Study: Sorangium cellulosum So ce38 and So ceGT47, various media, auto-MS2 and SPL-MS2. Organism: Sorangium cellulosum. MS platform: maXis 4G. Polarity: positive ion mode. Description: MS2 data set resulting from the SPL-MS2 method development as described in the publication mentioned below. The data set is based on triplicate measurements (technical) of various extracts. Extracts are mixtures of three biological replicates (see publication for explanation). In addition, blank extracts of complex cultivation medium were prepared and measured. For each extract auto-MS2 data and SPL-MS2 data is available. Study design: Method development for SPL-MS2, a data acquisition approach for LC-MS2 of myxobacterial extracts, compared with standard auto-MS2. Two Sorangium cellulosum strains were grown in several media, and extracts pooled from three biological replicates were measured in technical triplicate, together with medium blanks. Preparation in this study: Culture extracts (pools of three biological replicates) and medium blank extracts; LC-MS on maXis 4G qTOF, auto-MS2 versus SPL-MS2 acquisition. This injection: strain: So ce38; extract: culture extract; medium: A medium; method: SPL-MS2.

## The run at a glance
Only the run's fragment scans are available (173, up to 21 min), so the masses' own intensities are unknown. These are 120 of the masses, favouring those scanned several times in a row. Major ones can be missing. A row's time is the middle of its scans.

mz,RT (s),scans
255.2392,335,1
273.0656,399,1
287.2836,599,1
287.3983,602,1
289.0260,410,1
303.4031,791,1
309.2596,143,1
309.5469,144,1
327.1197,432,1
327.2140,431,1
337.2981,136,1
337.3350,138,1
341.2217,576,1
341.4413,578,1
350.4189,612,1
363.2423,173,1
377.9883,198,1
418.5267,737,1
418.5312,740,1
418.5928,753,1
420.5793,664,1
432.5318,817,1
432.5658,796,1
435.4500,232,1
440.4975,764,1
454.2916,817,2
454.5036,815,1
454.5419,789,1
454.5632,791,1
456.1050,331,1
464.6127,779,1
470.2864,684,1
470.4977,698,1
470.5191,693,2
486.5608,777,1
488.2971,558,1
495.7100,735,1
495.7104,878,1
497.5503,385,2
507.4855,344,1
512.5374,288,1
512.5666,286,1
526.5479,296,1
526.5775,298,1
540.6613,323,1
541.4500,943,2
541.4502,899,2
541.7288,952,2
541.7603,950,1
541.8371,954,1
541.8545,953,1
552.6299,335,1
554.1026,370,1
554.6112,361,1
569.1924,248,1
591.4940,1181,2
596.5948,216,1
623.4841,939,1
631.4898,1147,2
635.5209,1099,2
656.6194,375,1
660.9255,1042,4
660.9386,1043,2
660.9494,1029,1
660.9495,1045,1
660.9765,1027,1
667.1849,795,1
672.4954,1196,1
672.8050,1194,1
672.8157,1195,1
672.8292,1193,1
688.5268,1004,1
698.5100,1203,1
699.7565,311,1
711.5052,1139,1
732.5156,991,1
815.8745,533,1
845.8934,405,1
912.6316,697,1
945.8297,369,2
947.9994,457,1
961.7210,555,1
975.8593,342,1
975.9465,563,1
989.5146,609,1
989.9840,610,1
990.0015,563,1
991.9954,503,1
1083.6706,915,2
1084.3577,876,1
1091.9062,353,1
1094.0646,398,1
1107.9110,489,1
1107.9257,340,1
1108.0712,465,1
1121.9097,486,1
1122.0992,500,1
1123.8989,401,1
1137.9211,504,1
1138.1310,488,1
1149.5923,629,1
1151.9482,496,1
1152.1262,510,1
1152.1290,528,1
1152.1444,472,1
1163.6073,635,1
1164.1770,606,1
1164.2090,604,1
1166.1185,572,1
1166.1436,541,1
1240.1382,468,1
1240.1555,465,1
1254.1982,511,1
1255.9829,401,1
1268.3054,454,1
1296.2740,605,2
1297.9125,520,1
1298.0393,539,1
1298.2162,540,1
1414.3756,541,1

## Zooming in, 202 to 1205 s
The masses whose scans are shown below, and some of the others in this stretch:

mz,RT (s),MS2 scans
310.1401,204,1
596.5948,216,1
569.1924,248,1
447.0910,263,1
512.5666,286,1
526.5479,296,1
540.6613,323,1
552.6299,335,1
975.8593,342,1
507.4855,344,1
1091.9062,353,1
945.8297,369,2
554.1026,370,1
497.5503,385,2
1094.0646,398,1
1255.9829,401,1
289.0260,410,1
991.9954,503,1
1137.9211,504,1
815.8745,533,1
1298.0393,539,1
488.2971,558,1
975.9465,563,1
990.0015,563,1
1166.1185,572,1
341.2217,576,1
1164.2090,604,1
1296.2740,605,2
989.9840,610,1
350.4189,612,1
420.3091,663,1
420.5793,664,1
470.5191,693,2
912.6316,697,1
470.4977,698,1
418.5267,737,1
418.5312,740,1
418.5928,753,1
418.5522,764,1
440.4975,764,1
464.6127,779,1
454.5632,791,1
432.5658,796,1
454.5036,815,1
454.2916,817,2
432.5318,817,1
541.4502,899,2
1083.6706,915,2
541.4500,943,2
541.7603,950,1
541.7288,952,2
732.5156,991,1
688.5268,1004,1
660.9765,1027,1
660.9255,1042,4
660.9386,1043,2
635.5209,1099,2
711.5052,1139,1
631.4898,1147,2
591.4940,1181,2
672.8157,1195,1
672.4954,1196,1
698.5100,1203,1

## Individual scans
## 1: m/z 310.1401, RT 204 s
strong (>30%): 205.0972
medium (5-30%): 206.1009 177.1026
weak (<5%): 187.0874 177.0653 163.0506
Ranked ion formulas (unconfirmed): C14H20N3O5+ 0.16.

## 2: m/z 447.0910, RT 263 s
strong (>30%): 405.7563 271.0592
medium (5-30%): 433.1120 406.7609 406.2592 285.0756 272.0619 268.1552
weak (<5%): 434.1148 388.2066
Mass differences fit C6H8O6 to 271.0592. Tentatively apigenin-7-O-glucuronide, O=C(O)C1OC(Oc2cc(O)c3c(=O)cc(-c4ccc(O)cc4)oc3c2)C(O)C(O)C1O or a related isomer (C21H18O11, [M+H]+). Some main peaks are unassigned, so the spectrum may be mixed.

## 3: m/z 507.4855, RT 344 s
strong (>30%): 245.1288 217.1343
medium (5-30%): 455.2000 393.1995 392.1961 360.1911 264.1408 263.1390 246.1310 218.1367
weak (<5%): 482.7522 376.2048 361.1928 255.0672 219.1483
Ranked ion formulas (unconfirmed): C32H63N2O2+ 0.21.

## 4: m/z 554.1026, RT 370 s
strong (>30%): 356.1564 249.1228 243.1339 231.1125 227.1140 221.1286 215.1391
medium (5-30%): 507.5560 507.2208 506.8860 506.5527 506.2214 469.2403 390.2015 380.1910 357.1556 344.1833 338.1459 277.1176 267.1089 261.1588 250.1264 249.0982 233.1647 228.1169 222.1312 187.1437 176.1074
Unknown.

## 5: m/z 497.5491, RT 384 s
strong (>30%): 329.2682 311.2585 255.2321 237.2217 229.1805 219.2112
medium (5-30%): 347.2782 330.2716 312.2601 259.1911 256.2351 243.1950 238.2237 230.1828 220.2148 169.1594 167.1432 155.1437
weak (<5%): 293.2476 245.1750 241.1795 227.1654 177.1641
Low-mass fragments fit 169.1594 C11H21O+, 155.1437 C10H19O+.

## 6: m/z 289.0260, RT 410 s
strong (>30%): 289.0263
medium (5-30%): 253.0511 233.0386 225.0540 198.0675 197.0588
C15H10ClO4+; most likely C15H9ClO4 as [M+H]+. No structure assigned. Class: Isoflavonoids.
Chance of each structure for C15H9ClO4 [M+H]+: 3-(3-chloro-4-hydroxyphenyl)-7-hydroxychromen-4-one, O=c1c(-c2ccc(O)c(Cl)c2)coc2cc(O)ccc12 (0.28); 3-(2-chlorophenyl)-5,7-dihydroxychromen-4-one, O=c1c(-c2ccccc2Cl)coc2cc(O)cc(O)c12 (0.05); none of these (0.67)

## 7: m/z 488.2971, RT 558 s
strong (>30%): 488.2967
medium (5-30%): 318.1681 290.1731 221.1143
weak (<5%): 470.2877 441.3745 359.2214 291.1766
C26H43NNaO6+; most likely C26H43NO6 as [M+Na]+. No structure assigned.
Chance of each structure for C26H43NO6 [M+Na]+: CCC=C(OC)C(=O)NC(C)C=C(C)C=C(C)C(O)C(O)CC(C)C1OC(=O)C(C)CC1C (in silico) (0.07); CCC(C=CC(N)=O)=CCCC(C)(O)CC(C)C1CC(=O)C(C)C2(CC(O)C(C)C(C)O2)O1 (in silico) (0.03); none of these (0.90)

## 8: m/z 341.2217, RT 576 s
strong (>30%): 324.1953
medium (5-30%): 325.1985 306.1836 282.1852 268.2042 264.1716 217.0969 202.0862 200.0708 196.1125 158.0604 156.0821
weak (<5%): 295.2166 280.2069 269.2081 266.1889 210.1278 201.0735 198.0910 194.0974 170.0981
Reads as calcium adduct ion (CaC17H35NO3+).

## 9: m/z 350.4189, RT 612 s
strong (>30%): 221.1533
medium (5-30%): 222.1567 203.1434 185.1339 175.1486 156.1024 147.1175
Low-mass fragments fit 147.1175 C11H15+.

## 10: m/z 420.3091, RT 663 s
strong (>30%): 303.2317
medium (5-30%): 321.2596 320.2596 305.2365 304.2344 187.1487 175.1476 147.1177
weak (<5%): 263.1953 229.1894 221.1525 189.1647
The ion is C25H42NO4+.

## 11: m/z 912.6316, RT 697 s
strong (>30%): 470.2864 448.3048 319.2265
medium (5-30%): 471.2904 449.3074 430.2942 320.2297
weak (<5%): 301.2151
Ion formula probably C52H86N3O10+. Another ion of the same compound would help confirm this.

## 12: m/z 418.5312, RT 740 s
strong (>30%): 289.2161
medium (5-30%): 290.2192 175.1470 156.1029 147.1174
Low-mass fragments fit 156.1029 C8H14NO2+, 147.1174 C11H15+.

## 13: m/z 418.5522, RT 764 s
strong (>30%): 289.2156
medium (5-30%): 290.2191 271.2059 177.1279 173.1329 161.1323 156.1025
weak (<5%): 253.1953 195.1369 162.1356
Low-mass fragments fit 173.1329 C13H17+, 161.1323 C12H17+, 156.1025 C8H14NO2+.

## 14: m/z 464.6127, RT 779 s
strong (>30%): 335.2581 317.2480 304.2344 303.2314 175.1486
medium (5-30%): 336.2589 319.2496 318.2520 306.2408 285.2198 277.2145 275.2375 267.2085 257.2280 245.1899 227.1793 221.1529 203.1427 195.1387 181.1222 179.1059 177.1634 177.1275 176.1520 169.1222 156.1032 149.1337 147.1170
Low-mass fragments fit 147.1170 C11H15+.

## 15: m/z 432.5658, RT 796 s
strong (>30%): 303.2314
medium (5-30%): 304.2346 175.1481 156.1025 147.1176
Low-mass fragments fit 156.1025 C8H14NO2+, 147.1176 C11H15+.

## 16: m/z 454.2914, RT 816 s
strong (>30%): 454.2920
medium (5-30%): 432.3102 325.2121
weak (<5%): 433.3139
Ion formula probably C26H41NNaO4+.

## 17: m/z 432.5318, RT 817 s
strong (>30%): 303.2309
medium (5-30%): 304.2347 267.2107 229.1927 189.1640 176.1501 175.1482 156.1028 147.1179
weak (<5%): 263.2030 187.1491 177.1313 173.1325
Low-mass fragments fit 156.1028 C8H14NO2+, 147.1179 C11H15+.

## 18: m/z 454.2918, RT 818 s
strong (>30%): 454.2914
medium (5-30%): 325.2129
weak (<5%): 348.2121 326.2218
[M+Na]+ of C26H41NO4, probably Pellasoren A, CCC=C(OC)C(=O)NC(C)C=C(C)C=C(C)C=CCC(C)C1OC(=O)C(C)CC1C. Class: Lactones.
Chance of each structure for C26H41NO4 [M+Na]+: Pellasoren A, CCC=C(OC)C(=O)NC(C)C=C(C)C=C(C)C=CCC(C)C1OC(=O)C(C)CC1C (0.81); none of these (0.19)

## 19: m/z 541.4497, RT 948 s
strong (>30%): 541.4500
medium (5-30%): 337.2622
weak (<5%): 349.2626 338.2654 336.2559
Ion formula probably C38H57N2+.
Chance of each structure for C38H56N2 [M+H]+: Sandacrabin A, CC(C)=CCCC(C)=CCCC(C)=CCn1c(C=C(C)CCC=C(C)CCC=C(C)C)nc2cc(C)c(C)cc21 (0.48); none of these (0.52)

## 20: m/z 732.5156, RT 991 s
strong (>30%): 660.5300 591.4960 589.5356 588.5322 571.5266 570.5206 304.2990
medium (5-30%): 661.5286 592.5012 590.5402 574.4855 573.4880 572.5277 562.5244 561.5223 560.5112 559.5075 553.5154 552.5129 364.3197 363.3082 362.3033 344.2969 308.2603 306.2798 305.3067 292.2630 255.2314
Mass differences fit C2H8NO4P to 591.4960. Ranked ion formulas (unconfirmed): C39H75NO9P+ 0.41.

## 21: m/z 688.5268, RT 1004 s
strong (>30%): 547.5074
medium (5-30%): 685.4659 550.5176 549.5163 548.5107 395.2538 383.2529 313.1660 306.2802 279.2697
The ion is C38H75NO7P+. Class: Glycerophospholipids.

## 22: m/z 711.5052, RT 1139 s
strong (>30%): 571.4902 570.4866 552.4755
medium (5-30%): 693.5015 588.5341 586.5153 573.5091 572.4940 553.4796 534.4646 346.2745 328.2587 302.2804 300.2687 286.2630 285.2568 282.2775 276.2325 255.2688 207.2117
Mass differences fit C2H8NO4P to 570.4866. A weak lead: PE-Cer 37:5;O3, C39H71N2O7P, [M+H]+.

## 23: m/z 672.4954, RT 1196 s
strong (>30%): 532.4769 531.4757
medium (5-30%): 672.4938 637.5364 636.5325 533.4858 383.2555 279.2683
The ion is C37H71NO7P+. Class: Glycerophospholipids.

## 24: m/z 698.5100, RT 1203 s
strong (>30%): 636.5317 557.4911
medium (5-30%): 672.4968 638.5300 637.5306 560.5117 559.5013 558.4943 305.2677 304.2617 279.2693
The ion is C39H73NO7P+. Class: Glycerophospholipids.

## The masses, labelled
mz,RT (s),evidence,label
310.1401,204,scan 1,unknown
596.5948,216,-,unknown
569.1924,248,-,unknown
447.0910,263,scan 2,"tentatively apigenin-7-O-glucuronide or an isomer, C21H18O11 [M+H]+ (the spectrum may be mixed)"
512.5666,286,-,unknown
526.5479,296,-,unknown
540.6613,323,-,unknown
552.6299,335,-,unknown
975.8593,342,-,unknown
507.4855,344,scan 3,unknown
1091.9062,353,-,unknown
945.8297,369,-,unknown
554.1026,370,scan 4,unknown
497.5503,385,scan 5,unknown
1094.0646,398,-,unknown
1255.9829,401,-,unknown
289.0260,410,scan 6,probably C15H9ClO4 [M+H]+
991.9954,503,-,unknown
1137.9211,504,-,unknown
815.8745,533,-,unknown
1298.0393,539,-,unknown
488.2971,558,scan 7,probably C26H43NO6 [M+Na]+
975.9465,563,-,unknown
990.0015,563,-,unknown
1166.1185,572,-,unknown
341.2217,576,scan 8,probably a calcium adduct ion
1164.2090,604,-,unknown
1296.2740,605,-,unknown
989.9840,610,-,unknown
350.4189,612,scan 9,unknown
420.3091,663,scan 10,C25H42NO4+
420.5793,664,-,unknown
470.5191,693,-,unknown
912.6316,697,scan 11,tentatively C52H86N3O10+
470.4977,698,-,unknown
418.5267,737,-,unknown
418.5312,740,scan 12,unknown
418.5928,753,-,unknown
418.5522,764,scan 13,unknown
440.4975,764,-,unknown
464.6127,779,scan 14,unknown
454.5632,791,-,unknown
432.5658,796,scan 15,unknown
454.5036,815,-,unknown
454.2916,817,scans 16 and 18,"likely Pellasoren A, C26H41NO4 [M+Na]+"
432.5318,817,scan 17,unknown
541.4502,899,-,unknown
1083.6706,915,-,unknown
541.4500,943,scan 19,tentatively C38H57N2+
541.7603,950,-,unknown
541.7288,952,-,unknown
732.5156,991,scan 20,unknown
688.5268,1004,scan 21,C38H75NO7P+
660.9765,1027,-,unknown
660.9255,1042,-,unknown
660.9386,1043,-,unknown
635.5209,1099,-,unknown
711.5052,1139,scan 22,"tentatively PE-Cer 37:5;O3, C39H71N2O7P [M+H]+"
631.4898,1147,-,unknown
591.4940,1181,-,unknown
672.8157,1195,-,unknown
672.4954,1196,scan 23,C37H71NO7P+
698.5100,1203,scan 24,C39H73NO7P+